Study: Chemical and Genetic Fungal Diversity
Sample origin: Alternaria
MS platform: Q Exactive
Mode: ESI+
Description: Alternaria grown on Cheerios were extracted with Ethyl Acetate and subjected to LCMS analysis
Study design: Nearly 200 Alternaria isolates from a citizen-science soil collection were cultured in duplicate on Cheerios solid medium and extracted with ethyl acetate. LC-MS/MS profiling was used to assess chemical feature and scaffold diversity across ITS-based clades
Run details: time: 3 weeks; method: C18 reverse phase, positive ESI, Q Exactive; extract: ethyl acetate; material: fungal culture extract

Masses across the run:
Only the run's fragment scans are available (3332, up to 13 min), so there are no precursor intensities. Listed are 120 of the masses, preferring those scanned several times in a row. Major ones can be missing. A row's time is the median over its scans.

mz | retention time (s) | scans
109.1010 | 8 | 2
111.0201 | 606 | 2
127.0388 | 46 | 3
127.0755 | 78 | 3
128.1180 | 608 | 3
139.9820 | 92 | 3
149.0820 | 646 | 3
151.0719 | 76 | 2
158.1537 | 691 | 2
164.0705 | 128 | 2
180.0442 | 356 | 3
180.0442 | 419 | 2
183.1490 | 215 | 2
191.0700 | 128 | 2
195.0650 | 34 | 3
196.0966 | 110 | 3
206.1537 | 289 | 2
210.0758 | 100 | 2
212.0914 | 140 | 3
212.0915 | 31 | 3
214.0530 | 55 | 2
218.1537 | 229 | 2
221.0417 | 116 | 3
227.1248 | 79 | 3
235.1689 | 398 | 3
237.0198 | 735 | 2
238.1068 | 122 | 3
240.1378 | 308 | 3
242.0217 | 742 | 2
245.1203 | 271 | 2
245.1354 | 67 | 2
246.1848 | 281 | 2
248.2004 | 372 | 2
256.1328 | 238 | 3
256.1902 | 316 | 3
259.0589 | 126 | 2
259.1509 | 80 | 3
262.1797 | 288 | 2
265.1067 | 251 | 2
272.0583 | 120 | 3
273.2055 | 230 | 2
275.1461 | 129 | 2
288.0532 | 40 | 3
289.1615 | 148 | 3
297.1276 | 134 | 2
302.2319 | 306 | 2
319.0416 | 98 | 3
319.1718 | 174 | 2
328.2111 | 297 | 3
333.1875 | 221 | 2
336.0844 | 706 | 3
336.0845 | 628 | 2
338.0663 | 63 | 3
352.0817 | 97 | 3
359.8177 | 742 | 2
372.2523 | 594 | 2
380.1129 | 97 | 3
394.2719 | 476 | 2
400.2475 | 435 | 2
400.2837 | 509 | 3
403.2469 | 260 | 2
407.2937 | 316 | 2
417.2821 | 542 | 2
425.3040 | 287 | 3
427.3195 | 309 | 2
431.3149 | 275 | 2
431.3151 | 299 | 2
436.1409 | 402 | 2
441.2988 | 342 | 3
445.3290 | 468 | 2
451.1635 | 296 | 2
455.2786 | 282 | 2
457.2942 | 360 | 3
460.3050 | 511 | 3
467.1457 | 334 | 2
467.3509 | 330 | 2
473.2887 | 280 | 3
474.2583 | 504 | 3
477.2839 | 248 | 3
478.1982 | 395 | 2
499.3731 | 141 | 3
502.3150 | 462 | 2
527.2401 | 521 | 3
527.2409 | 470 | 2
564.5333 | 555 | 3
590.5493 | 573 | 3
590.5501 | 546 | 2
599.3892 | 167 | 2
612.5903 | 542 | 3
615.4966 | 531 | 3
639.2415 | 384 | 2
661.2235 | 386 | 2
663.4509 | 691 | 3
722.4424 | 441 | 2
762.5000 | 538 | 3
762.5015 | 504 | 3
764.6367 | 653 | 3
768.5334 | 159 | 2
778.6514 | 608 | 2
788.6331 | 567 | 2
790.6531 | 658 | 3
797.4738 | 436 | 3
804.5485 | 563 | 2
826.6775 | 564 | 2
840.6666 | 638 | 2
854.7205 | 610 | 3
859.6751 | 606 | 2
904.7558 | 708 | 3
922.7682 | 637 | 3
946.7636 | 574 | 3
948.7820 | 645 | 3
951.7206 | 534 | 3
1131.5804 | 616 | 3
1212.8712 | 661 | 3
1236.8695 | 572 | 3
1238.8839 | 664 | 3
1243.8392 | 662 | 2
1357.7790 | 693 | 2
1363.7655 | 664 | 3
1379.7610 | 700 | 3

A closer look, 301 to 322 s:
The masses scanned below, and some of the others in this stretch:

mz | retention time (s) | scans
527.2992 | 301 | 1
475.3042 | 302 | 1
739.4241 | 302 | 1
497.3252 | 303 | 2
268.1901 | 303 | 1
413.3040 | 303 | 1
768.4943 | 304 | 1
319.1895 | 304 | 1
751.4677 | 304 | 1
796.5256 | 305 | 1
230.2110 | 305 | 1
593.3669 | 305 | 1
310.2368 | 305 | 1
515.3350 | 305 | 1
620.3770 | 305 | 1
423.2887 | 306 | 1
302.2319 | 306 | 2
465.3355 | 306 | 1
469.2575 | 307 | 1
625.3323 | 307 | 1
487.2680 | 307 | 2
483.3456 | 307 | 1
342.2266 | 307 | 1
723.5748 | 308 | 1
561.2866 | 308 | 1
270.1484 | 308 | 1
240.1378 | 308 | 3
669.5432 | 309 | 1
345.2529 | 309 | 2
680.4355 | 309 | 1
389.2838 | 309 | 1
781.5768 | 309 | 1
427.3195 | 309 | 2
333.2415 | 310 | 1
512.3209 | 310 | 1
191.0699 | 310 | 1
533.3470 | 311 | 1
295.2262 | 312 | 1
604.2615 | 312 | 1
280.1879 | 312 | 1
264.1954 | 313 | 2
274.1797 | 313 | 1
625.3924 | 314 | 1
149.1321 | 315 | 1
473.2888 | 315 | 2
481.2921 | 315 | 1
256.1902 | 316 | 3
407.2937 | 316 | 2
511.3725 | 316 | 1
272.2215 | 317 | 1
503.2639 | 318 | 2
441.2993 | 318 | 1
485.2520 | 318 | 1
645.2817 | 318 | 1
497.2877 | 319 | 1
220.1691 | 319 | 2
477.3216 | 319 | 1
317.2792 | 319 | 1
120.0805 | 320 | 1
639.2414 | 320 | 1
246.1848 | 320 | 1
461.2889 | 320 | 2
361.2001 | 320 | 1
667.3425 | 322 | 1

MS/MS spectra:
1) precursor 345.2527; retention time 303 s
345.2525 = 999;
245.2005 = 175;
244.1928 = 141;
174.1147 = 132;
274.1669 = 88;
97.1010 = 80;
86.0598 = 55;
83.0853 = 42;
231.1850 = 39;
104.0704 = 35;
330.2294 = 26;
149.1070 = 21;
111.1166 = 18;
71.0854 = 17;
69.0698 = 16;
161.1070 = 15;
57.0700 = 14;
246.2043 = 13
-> Ion C21H33N2O2+, likely [M+H]+ of C21H32N2O2; structure open.
Peak formulas, by exact mass: 57.0700 C4H9+ | 69.0698 C5H9+ | 71.0854 C5H11+ | 83.0853 C6H11+ | 86.0598 C4H8NO+ | 97.1010 C7H13+ | 104.0704 C4H10NO2+ | 111.1166 C8H15+ | 149.1070 C9H13N2+ (loss of C12H20O2) | 161.1070 C10H13N2+ (loss of C11H20O2) | 174.1147 C11H14N2+• | 231.1850 C15H23N2+ (loss of C6H10O2) | 244.1928 C16H24N2+• | 245.2005 C16H25N2+ (loss of C5H8O2) | 274.1669 C16H22N2O2+• | 330.2294 C20H30N2O2+• | 345.2525 C21H33N2O2+ precursor

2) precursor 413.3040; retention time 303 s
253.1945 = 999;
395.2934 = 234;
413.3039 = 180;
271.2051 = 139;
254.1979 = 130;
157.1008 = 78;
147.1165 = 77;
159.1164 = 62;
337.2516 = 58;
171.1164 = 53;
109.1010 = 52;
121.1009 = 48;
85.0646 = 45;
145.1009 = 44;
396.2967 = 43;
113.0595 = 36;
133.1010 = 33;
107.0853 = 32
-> Level 3: related to the [M+H-H2O]+ ion of diosgenin, CC1CCC2(OC1)OC1CC3C4CC=C5CC(O)CCC5(C)C4CCC3(C)C1C2C, with +O (+15.9949 Da). Ion formula C27H41O3+. The formula is firmer than the structure.
Peak formulas, by exact mass: 107.0853 C8H11+ | 109.1010 C8H13+ | 121.1009 C9H13+ | 133.1010 C10H13+ | 145.1009 C11H13+ | 147.1165 C11H15+ | 157.1008 C12H13+ | 159.1164 C12H15+ | 171.1164 C13H15+ | 253.1945 C19H25+ (loss of C8H16O3) | 271.2051 C19H27O+ (loss of C8H14O2) | 395.2934 C27H39O2+ (loss of H2O) | 413.3039 C27H41O3+ precursor

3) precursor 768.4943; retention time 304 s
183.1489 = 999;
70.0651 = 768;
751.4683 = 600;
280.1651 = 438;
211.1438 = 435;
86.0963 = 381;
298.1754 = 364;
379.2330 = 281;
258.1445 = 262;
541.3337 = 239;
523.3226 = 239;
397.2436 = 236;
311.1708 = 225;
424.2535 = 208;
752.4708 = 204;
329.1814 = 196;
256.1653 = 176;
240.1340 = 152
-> Neutral losses: NH3 to 751.4683. By mass alone: 86.0963 C5H12N+, 70.0651 C4H8N+.

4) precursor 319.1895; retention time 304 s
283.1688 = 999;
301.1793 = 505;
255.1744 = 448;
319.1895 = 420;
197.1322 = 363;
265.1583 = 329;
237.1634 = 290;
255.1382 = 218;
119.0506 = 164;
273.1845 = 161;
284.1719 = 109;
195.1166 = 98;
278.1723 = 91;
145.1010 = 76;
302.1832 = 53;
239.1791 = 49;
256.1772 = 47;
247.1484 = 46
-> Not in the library, but it fragments like Zaluzanin C, 15-hydroxy (C=C1C(=O)OC2C1CCC(=C)C1CC(O)C(CO)C12) offset by +54.0470 = +C4H6. Ion C19H27O4+, neutral C19H26O4. The scaffold is a hypothesis.
Peak formulas, by exact mass: 145.1010 C11H13+ (loss of C8H14O4) | 197.1322 C15H17+ (loss of C4H10O4) | 237.1634 C18H21+ | 239.1791 C18H23+ (loss of CH4O4) | 247.1484 C19H19+ | 255.1744 C18H23O+ (loss of CH2O2 + H2O) | 265.1583 C19H21O+ (loss of 3 H2O) | 273.1845 C18H25O2+ (loss of CH2O2) | 283.1688 C19H23O2+ (loss of 2 H2O) | 301.1793 C19H25O3+ (loss of H2O) | 319.1895 C19H27O4+ precursor

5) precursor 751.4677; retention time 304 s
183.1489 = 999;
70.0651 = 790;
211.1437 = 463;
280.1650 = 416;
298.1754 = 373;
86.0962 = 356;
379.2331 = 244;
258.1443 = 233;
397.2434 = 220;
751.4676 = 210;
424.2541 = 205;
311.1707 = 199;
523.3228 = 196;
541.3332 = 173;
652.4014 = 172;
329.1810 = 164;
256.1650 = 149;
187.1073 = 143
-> By mass alone: 86.0962 C5H12N+, 70.0651 C4H8N+.

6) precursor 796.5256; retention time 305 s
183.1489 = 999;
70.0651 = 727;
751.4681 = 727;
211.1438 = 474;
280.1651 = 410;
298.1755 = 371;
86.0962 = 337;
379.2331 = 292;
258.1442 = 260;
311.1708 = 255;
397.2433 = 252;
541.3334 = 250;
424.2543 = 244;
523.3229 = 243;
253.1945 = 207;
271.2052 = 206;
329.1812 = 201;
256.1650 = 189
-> Neutral losses: C2H7N to 751.4681. By mass alone: 86.0962 C5H12N+, 70.0651 C4H8N+.

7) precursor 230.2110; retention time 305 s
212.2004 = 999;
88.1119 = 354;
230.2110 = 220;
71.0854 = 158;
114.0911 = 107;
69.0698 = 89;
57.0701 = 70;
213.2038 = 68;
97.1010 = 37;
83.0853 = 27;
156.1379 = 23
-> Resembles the [M+H]+ spectrum of 3-hydroxylauroyl amylamine (CCCCCCCCCC(O)CC(=O)NCCCCC, m/z 286.2741); the precursor differs by -C4H8. Likely C13H27NO2, observed as [M+H]+. Probably C4H8 fewer (shorter chain); the site is not known.
Peak formulas, by exact mass: 57.0701 C4H9+ (loss of C9H19NO2) | 69.0698 C5H9+ (loss of C8H19NO2) | 71.0854 C5H11+ (loss of C8H17NO2) | 83.0853 C6H11+ (loss of C7H17NO2) | 88.1119 C5H14N+ (loss of C8H14O2) | 97.1010 C7H13+ (loss of C6H15NO2) | 114.0911 C6H12NO+ (loss of C7H16O) | 156.1379 C9H18NO+ (loss of C4H10O) | 212.2004 C13H26NO+ (loss of H2O) | 230.2110 C13H28NO2+ precursor

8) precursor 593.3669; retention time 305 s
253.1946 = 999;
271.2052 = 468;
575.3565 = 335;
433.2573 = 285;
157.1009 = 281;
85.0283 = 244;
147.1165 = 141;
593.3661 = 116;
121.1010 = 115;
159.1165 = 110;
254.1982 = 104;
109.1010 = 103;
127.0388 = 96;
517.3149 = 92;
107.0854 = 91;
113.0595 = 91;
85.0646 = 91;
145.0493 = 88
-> Composition C33H53O9+; not identified further. Class: Steroids and steroid derivatives.
Peak formulas, by exact mass: 85.0283 C4H5O2+ | 85.0646 C5H9O+ | 107.0854 C8H11+ | 109.1010 C8H13+ | 113.0595 C6H9O2+ | 121.1010 C9H13+ | 127.0388 C6H7O3+ | 145.0493 C6H9O4+ | 147.1165 C11H15+ | 157.1009 C12H13+ | 159.1165 C12H15+ | 253.1946 C19H25+ | 271.2052 C19H27O+ | 433.2573 C25H37O6+ (loss of C8H16O3) | 517.3149 C30H45O7+ (loss of C3H8O2) | 575.3565 C33H51O8+ (loss of H2O) | 593.3661 C33H53O9+ precursor

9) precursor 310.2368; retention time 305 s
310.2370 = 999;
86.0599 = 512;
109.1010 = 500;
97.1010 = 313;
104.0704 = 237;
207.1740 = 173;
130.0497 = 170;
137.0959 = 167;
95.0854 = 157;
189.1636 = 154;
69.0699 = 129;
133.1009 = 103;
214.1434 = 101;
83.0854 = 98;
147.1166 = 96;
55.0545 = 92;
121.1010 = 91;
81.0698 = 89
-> Composition C18H32NO3+; not identified further.
Peak formulas, by exact mass: 55.0545 C4H7+ | 69.0699 C5H9+ | 81.0698 C6H9+ | 83.0854 C6H11+ | 86.0599 C4H8NO+ | 95.0854 C7H11+ | 97.1010 C7H13+ | 104.0704 C4H10NO2+ | 109.1010 C8H13+ | 121.1010 C9H13+ (loss of C9H19NO3) | 130.0497 C5H8NO3+ (loss of C13H24) | 133.1009 C10H13+ (loss of C8H19NO3) | 137.0959 C9H13O+ (loss of C9H19NO2) | 147.1166 C11H15+ (loss of C7H17NO3) | 189.1636 C14H21+ (loss of C4H11NO3) | 207.1740 C14H23O+ (loss of C4H9NO2) | 214.1434 C11H20NO3+ (loss of C7H12) | 310.2370 C18H32NO3+ precursor

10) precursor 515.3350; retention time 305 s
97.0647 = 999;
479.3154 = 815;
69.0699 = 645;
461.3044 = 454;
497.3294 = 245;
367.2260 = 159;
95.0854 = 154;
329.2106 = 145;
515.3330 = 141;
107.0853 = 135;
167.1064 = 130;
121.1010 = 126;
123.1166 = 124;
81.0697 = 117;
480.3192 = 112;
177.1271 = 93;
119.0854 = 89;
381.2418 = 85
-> Composition C31H47O6+; not identified further.
Peak formulas, by exact mass: 69.0699 C5H9+ | 81.0697 C6H9+ | 95.0854 C7H11+ | 97.0647 C6H9O+ | 107.0853 C8H11+ | 119.0854 C9H11+ | 121.1010 C9H13+ | 123.1166 C9H15+ | 167.1064 C10H15O2+ | 177.1271 C12H17O+ | 329.2106 C21H29O3+ (loss of C10H18O3) | 367.2260 C24H31O3+ (loss of C7H16O3) | 381.2418 C25H33O3+ (loss of C6H14O3) | 461.3044 C31H41O3+ (loss of 3 H2O) | 479.3154 C31H43O4+ (loss of 2 H2O) | 515.3330 C31H47O6+ precursor

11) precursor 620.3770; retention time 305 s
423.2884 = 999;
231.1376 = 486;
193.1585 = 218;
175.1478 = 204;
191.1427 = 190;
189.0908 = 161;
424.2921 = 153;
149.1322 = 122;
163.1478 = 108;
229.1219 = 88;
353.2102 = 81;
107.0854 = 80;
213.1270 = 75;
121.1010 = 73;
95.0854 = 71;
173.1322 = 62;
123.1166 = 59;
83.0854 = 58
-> Ion formula probably C34H54NO9+. This ion alone may not settle the call.
Peak formulas, by exact mass: 83.0854 C6H11+ | 95.0854 C7H11+ | 107.0854 C8H11+ | 121.1010 C9H13+ | 123.1166 C9H15+ | 149.1322 C11H17+ | 163.1478 C12H19+ | 173.1322 C13H17+ | 175.1478 C13H19+ | 189.0908 C12H13O2+ | 191.1427 C13H19O+ | 193.1585 C13H21O+ | 213.1270 C15H17O+ | 229.1219 C15H17O2+ | 231.1376 C15H19O2+ | 353.2102 C23H29O3+ | 423.2884 C28H39O3+ (loss of C6H15NO6)

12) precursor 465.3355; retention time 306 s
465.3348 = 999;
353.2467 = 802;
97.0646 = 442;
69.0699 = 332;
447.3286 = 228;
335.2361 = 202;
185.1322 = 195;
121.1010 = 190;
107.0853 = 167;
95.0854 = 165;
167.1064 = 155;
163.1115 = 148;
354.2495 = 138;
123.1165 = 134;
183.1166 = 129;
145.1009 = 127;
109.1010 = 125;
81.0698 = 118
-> Composition C31H45O3+; not identified further.
Peak formulas, by exact mass: 69.0699 C5H9+ | 81.0698 C6H9+ | 95.0854 C7H11+ | 97.0646 C6H9O+ | 107.0853 C8H11+ | 109.1010 C8H13+ | 121.1010 C9H13+ | 123.1165 C9H15+ | 145.1009 C11H13+ | 163.1115 C11H15O+ | 167.1064 C10H15O2+ | 183.1166 C14H15+ | 185.1322 C14H17+ | 335.2361 C24H31O+ (loss of C7H14O2) | 353.2467 C24H33O2+ (loss of C7H12O) | 465.3348 C31H45O3+ precursor

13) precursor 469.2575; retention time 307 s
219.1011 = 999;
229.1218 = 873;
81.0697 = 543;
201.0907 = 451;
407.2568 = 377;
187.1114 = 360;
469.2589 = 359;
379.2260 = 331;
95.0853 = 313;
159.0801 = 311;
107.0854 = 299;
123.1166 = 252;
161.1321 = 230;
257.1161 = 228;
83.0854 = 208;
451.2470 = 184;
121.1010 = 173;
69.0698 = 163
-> Ion formula probably C28H37O6+.
Peak formulas, by exact mass: 69.0698 C5H9+ | 81.0697 C6H9+ | 83.0854 C6H11+ | 95.0853 C7H11+ | 107.0854 C8H11+ | 121.1010 C9H13+ | 123.1166 C9H15+ | 159.0801 C11H11O+ | 161.1321 C12H17+ | 187.1114 C13H15O+ | 201.0907 C13H13O2+ | 219.1011 C13H15O3+ | 229.1218 C15H17O2+ | 257.1161 C16H17O3+ | 379.2260 C25H31O3+ (loss of C3H6O3) | 407.2568 C27H35O3+ (loss of CH2O3) | 451.2470 C28H35O5+ (loss of H2O) | 469.2589 C28H37O6+ precursor

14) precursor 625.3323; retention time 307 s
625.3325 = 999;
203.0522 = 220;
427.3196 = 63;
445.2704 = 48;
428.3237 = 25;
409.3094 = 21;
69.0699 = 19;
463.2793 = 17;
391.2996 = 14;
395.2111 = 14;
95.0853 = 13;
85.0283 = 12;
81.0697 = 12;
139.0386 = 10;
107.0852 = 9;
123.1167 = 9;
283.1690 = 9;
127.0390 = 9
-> Ion formula probably C34H50NaO9+.
Peak formulas, by exact mass: 69.0699 C5H9+ | 81.0697 C6H9+ | 85.0283 C4H5O2+ | 95.0853 C7H11+ | 107.0852 C8H11+ | 123.1167 C9H15+ | 139.0386 C7H7O3+ | 203.0522 C6H12NaO6+ | 391.2996 C28H39O+ | 409.3094 C28H41O2+ | 427.3196 C28H43O3+ (loss of C6H7NaO6) | 445.2704 C28H38NaO3+ (loss of C6H12O6) | 625.3325 C34H50NaO9+ precursor

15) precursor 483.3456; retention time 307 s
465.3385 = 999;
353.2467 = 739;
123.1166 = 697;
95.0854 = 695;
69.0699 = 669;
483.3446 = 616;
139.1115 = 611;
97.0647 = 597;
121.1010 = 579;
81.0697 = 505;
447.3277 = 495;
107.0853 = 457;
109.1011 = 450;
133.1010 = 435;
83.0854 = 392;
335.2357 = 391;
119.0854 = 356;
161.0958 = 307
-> Composition C31H47O4+; not identified further.
Peak formulas, by exact mass: 69.0699 C5H9+ | 81.0697 C6H9+ | 83.0854 C6H11+ | 95.0854 C7H11+ | 97.0647 C6H9O+ | 107.0853 C8H11+ | 109.1011 C8H13+ | 119.0854 C9H11+ | 121.1010 C9H13+ | 123.1166 C9H15+ | 133.1010 C10H13+ | 139.1115 C9H15O+ | 161.0958 C11H13O+ | 335.2357 C24H31O+ (loss of C7H16O3) | 353.2467 C24H33O2+ (loss of C7H14O2) | 483.3446 C31H47O4+ precursor

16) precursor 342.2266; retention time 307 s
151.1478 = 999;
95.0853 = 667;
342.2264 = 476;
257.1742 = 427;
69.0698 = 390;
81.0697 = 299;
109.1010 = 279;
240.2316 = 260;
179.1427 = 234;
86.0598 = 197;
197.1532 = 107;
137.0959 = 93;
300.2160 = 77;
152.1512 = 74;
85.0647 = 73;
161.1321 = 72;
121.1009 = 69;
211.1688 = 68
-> Composition C18H32NO5+; not identified further.
Peak formulas, by exact mass: 69.0698 C5H9+ | 81.0697 C6H9+ | 85.0647 C5H9O+ | 86.0598 C4H8NO+ | 95.0853 C7H11+ | 109.1010 C8H13+ | 121.1009 C9H13+ | 137.0959 C9H13O+ | 151.1478 C11H19+ (loss of C7H13NO5) | 161.1321 C12H17+ (loss of C6H15NO5) | 179.1427 C12H19O+ (loss of C6H13NO4) | 197.1532 C12H21O2+ (loss of C6H11NO3) | 211.1688 C13H23O2+ (loss of C5H9NO3) | 240.2316 C15H30NO+ (loss of C3H2O4) | 257.1742 C14H25O4+ (loss of C4H7NO) | 300.2160 C16H30NO4+ (loss of C2H2O) | 342.2264 C18H32NO5+ precursor

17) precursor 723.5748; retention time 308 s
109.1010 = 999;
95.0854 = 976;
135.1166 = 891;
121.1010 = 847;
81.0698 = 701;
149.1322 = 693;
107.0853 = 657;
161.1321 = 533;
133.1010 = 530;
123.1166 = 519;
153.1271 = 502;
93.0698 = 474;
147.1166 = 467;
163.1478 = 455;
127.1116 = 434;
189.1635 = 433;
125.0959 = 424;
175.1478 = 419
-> Candidate ion formulas, none certain: C43H79O8+ 0.85. Top candidate: [M+H]+ of C43H78O8. If C43H79O8+: fragments: 189.1635 C14H21+, 175.1478 C13H19+, 163.1478 C12H19+, 161.1321 C12H17+, 153.1271 C10H17O+, 149.1322 C11H17+, 147.1166 C11H15+, 135.1166 C10H15+, 133.1010 C10H13+, 127.1116 C8H15O+, 125.0959 C8H13O+, 123.1166 C9H15+, 121.1010 C9H13+, 109.1010 C8H13+, 107.0853 C8H11+, 95.0854 C7H11+, 93.0698 C7H9+, 81.0698 C6H9+.

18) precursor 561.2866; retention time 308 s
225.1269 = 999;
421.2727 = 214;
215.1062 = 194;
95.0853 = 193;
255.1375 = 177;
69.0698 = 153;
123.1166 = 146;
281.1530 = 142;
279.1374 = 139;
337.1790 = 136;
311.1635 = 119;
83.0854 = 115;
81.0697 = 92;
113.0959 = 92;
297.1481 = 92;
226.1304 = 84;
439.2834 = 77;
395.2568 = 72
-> By mass alone: 123.1166 C9H15+, 113.0959 C7H13O+, 95.0853 C7H11+, 83.0854 C6H11+, 81.0697 C6H9+, 69.0698 C5H9+. Candidate ion formulas, none certain: C31H45O7S+ 0.23.

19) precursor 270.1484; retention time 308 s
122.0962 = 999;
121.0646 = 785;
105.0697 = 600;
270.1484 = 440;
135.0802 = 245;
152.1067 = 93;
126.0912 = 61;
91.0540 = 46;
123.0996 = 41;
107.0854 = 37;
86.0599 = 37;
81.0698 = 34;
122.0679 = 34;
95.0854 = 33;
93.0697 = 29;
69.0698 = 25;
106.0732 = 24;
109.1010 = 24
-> Ion C17H20NO2+, likely [M+H]+ of C17H19NO2; structure open.
Peak formulas, by exact mass: 91.0540 C7H7+ (loss of C10H13NO2) | 105.0697 C8H9+ (loss of C9H11NO2) | 121.0646 C8H9O+ (loss of C9H11NO) | 122.0962 C8H12N+ (loss of C9H8O2) | 126.0912 C7H12NO+ (loss of C10H8O) | 135.0802 C9H11O+ (loss of C8H9NO) | 152.1067 C9H14NO+ (loss of C8H6O) | 270.1484 C17H20NO2+ precursor
Possible structures for C17H19NO2 [M+H]+ (probability): 0.05 2-(4-methoxyphenyl)-N-(2-phenylethyl)acetamide, COc1ccc(CC(=O)NCCc2ccccc2)cc1 | 0.05 2-(2-methoxyphenyl)-N-(2-phenylethyl)acetamide, COc1ccccc1CC(=O)NCCc1ccccc1 | 0.90 other

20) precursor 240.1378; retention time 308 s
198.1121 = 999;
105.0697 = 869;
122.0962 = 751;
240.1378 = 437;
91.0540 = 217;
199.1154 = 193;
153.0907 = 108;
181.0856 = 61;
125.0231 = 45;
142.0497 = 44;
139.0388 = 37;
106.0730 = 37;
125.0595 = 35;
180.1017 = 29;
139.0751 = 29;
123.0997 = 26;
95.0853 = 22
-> Ion C16H18NO+, likely [M+H]+ of C16H17NO; structure open.
Peak formulas, by exact mass: 91.0540 C7H7+ (loss of C9H11NO) | 105.0697 C8H9+ (loss of C8H9NO) | 122.0962 C8H12N+ (loss of C8H6O) | 240.1378 C16H18NO+ precursor
Possible structures for C16H17NO [M+H]+ (probability): 0.13 2-phenyl-N-(2-phenylethyl)acetamide, O=C(Cc1ccccc1)NCCc1ccccc1 | 0.87 other

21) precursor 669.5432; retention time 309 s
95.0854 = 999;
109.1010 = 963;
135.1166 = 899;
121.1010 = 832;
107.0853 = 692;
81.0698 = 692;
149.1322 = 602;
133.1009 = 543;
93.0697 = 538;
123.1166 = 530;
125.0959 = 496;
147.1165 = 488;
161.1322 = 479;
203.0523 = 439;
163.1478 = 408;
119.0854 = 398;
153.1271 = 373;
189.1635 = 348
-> Level 4: C43H72O5 | [M+H]+.
Peak formulas, by exact mass: 81.0698 C6H9+ | 93.0697 C7H9+ | 95.0854 C7H11+ | 107.0853 C8H11+ | 109.1010 C8H13+ | 119.0854 C9H11+ | 121.1010 C9H13+ | 123.1166 C9H15+ | 125.0959 C8H13O+ | 133.1009 C10H13+ | 135.1166 C10H15+ | 147.1165 C11H15+ | 149.1322 C11H17+ | 153.1271 C10H17O+ | 161.1322 C12H17+ | 163.1478 C12H19+ | 189.1635 C14H21+

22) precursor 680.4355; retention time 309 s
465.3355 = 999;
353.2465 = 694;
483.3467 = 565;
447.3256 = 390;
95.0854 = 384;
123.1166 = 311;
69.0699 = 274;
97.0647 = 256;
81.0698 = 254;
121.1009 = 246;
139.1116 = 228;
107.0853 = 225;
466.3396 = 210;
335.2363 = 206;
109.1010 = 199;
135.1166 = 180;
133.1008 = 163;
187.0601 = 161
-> By mass alone: 139.1116 C9H15O+, 135.1166 C10H15+, 133.1008 C10H13+, 123.1166 C9H15+, 121.1009 C9H13+, 109.1010 C8H13+, 107.0853 C8H11+, 97.0647 C6H9O+, 95.0854 C7H11+, 81.0698 C6H9+, 69.0699 C5H9+.

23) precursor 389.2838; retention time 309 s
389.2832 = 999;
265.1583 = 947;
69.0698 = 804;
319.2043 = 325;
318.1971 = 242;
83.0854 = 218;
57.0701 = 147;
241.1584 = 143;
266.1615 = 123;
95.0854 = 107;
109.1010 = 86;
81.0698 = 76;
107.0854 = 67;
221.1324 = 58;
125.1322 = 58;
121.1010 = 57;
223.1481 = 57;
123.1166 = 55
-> Candidate ion formulas, none certain: C28H37O+ 0.72. If C28H37O+: fragment formulas: 319.2043 C23H27O+, 265.1583 C19H21O+, 241.1584 C17H21O+, 223.1481 C17H19+, 221.1324 C17H17+, 125.1322 C9H17+, 123.1166 C9H15+, 121.1010 C9H13+, 109.1010 C8H13+, 107.0854 C8H11+, 95.0854 C7H11+, 83.0854 C6H11+, 81.0698 C6H9+, 69.0698 C5H9+, 57.0701 C4H9+.

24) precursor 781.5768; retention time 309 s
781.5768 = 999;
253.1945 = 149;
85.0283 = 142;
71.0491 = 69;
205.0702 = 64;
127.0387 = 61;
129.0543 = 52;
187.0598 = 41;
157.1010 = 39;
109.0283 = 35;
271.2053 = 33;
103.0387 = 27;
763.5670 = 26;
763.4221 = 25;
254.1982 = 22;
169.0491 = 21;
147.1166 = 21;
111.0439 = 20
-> Neutral losses: H2O to 763.5670. By mass alone: 157.1010 C12H13+, 147.1166 C11H15+, 129.0543 C6H9O3+, 127.0387 C6H7O3+, 111.0439 C6H7O2+, 109.0283 C6H5O2+, 103.0387 C4H7O3+, 85.0283 C4H5O2+, 71.0491 C4H7O+.

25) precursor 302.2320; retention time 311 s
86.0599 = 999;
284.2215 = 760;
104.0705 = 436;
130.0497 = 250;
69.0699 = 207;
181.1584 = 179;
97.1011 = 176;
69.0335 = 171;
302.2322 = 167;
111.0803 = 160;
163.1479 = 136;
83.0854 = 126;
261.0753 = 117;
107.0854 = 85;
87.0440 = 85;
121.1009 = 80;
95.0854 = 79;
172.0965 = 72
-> Ion C16H32NO4+, likely [M+H]+ of C16H31NO4; structure open. Class: Carboxylic acids and derivatives.
Peak formulas, by exact mass: 69.0335 C4H5O+ | 69.0699 C5H9+ | 83.0854 C6H11+ | 86.0599 C4H8NO+ | 87.0440 C4H7O2+ | 95.0854 C7H11+ | 97.1011 C7H13+ | 104.0705 C4H10NO2+ (loss of C12H22O2) | 107.0854 C8H11+ | 111.0803 C7H11O+ (loss of C9H21NO3) | 121.1009 C9H13+ | 130.0497 C5H8NO3+ (loss of C11H24O) | 163.1479 C12H19+ | 172.0965 C8H14NO3+ (loss of C8H18O) | 181.1584 C12H21O+ (loss of C4H11NO3) | 284.2215 C16H30NO3+ (loss of H2O) | 302.2322 C16H32NO4+ precursor

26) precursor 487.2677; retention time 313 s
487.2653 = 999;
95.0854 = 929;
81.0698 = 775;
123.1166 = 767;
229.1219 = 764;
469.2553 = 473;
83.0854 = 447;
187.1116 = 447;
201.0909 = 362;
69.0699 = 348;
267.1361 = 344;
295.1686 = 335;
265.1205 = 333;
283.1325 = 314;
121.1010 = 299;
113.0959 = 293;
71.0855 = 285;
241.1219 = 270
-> Formula only (level 4): ion C28H39O7+; adduct uncertain.
Peak formulas, by exact mass: 69.0699 C5H9+ | 71.0855 C5H11+ | 81.0698 C6H9+ | 83.0854 C6H11+ | 95.0854 C7H11+ | 113.0959 C7H13O+ | 121.1010 C9H13+ | 123.1166 C9H15+ | 187.1116 C13H15O+ | 201.0909 C13H13O2+ | 229.1219 C15H17O2+ | 241.1219 C16H17O2+ | 283.1325 C18H19O3+ | 295.1686 C20H23O2+ (loss of C8H16O5) | 487.2653 C28H39O7+ precursor

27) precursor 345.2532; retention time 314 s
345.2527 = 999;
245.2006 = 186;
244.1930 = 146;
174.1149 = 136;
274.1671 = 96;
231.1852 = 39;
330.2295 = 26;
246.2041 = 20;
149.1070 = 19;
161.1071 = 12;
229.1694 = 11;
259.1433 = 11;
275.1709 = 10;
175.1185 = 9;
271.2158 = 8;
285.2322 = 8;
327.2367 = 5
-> Ion C21H33N2O2+, likely [M+H]+ of C21H32N2O2; structure open.
Peak formulas, by exact mass: 149.1070 C9H13N2+ (loss of C12H20O2) | 161.1071 C10H13N2+ (loss of C11H20O2) | 174.1149 C11H14N2+• | 229.1694 C15H21N2+ (loss of C6H12O2) | 231.1852 C15H23N2+ (loss of C6H10O2) | 244.1930 C16H24N2+• | 245.2006 C16H25N2+ (loss of C5H8O2) | 259.1433 C15H19N2O2+ (loss of C6H14) | 271.2158 C18H27N2+ (loss of C3H6O2) | 274.1671 C16H22N2O2+• | 285.2322 C19H29N2+ (loss of C2H4O2) | 330.2295 C20H30N2O2+• | 345.2527 C21H33N2O2+ precursor

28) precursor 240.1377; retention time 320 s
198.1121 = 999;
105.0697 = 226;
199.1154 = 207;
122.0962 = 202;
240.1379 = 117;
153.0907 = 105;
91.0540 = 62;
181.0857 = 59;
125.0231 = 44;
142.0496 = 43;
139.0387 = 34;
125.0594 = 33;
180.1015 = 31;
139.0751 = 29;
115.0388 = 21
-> Ion C16H18NO+, likely [M+H]+ of C16H17NO; structure open. Much of the strong signal is not assigned to this ion.

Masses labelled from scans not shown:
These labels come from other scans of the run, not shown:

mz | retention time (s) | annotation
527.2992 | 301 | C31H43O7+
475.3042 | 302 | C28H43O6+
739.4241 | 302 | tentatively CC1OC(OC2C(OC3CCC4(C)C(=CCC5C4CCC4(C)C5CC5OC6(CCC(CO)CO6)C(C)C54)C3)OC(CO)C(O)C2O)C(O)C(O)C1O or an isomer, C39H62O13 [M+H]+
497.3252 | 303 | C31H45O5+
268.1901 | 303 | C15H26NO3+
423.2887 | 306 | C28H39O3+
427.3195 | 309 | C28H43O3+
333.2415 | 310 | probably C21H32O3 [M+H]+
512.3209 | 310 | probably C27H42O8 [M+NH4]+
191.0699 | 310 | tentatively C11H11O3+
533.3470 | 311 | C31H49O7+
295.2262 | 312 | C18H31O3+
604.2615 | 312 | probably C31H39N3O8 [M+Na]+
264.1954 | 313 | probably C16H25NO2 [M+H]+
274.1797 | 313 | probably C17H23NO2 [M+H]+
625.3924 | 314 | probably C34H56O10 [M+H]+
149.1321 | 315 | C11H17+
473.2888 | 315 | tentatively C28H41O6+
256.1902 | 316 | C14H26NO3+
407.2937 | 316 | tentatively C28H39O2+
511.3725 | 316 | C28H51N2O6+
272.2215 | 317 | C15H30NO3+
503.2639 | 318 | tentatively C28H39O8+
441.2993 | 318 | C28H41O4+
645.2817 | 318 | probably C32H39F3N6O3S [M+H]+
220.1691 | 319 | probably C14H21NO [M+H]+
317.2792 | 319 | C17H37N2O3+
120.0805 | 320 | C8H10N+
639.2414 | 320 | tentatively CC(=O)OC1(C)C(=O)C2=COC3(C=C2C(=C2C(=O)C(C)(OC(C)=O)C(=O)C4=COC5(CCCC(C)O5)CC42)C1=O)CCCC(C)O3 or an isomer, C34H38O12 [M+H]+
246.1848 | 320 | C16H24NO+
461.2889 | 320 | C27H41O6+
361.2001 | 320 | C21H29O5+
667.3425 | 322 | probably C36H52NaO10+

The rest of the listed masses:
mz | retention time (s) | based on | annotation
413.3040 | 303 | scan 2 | C27H41O3+
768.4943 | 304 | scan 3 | unlabelled
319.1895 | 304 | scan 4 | C19H27O4+
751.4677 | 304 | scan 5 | unlabelled
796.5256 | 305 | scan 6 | unlabelled
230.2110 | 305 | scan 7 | probably C13H27NO2 [M+H]+
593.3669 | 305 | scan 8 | C33H53O9+
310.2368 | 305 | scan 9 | C18H32NO3+
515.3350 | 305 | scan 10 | C31H47O6+
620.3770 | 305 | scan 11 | tentatively C34H54NO9+
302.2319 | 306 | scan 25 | probably C16H31NO4 [M+H]+
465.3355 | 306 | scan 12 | C31H45O3+
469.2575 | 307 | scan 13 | tentatively C28H37O6+
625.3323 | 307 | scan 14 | tentatively C34H50NaO9+
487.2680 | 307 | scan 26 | C28H39O7+
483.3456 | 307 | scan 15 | C31H47O4+
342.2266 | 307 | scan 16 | C18H32NO5+
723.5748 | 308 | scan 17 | unlabelled
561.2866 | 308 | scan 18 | unlabelled
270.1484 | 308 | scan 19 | probably C17H19NO2 [M+H]+
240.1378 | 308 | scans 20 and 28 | probably C16H17NO [M+H]+
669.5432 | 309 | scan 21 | probably C43H72O5 [M+H]+
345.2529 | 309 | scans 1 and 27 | probably C21H32N2O2 [M+H]+
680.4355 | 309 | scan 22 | unlabelled
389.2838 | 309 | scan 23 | unlabelled
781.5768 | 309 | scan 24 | unlabelled
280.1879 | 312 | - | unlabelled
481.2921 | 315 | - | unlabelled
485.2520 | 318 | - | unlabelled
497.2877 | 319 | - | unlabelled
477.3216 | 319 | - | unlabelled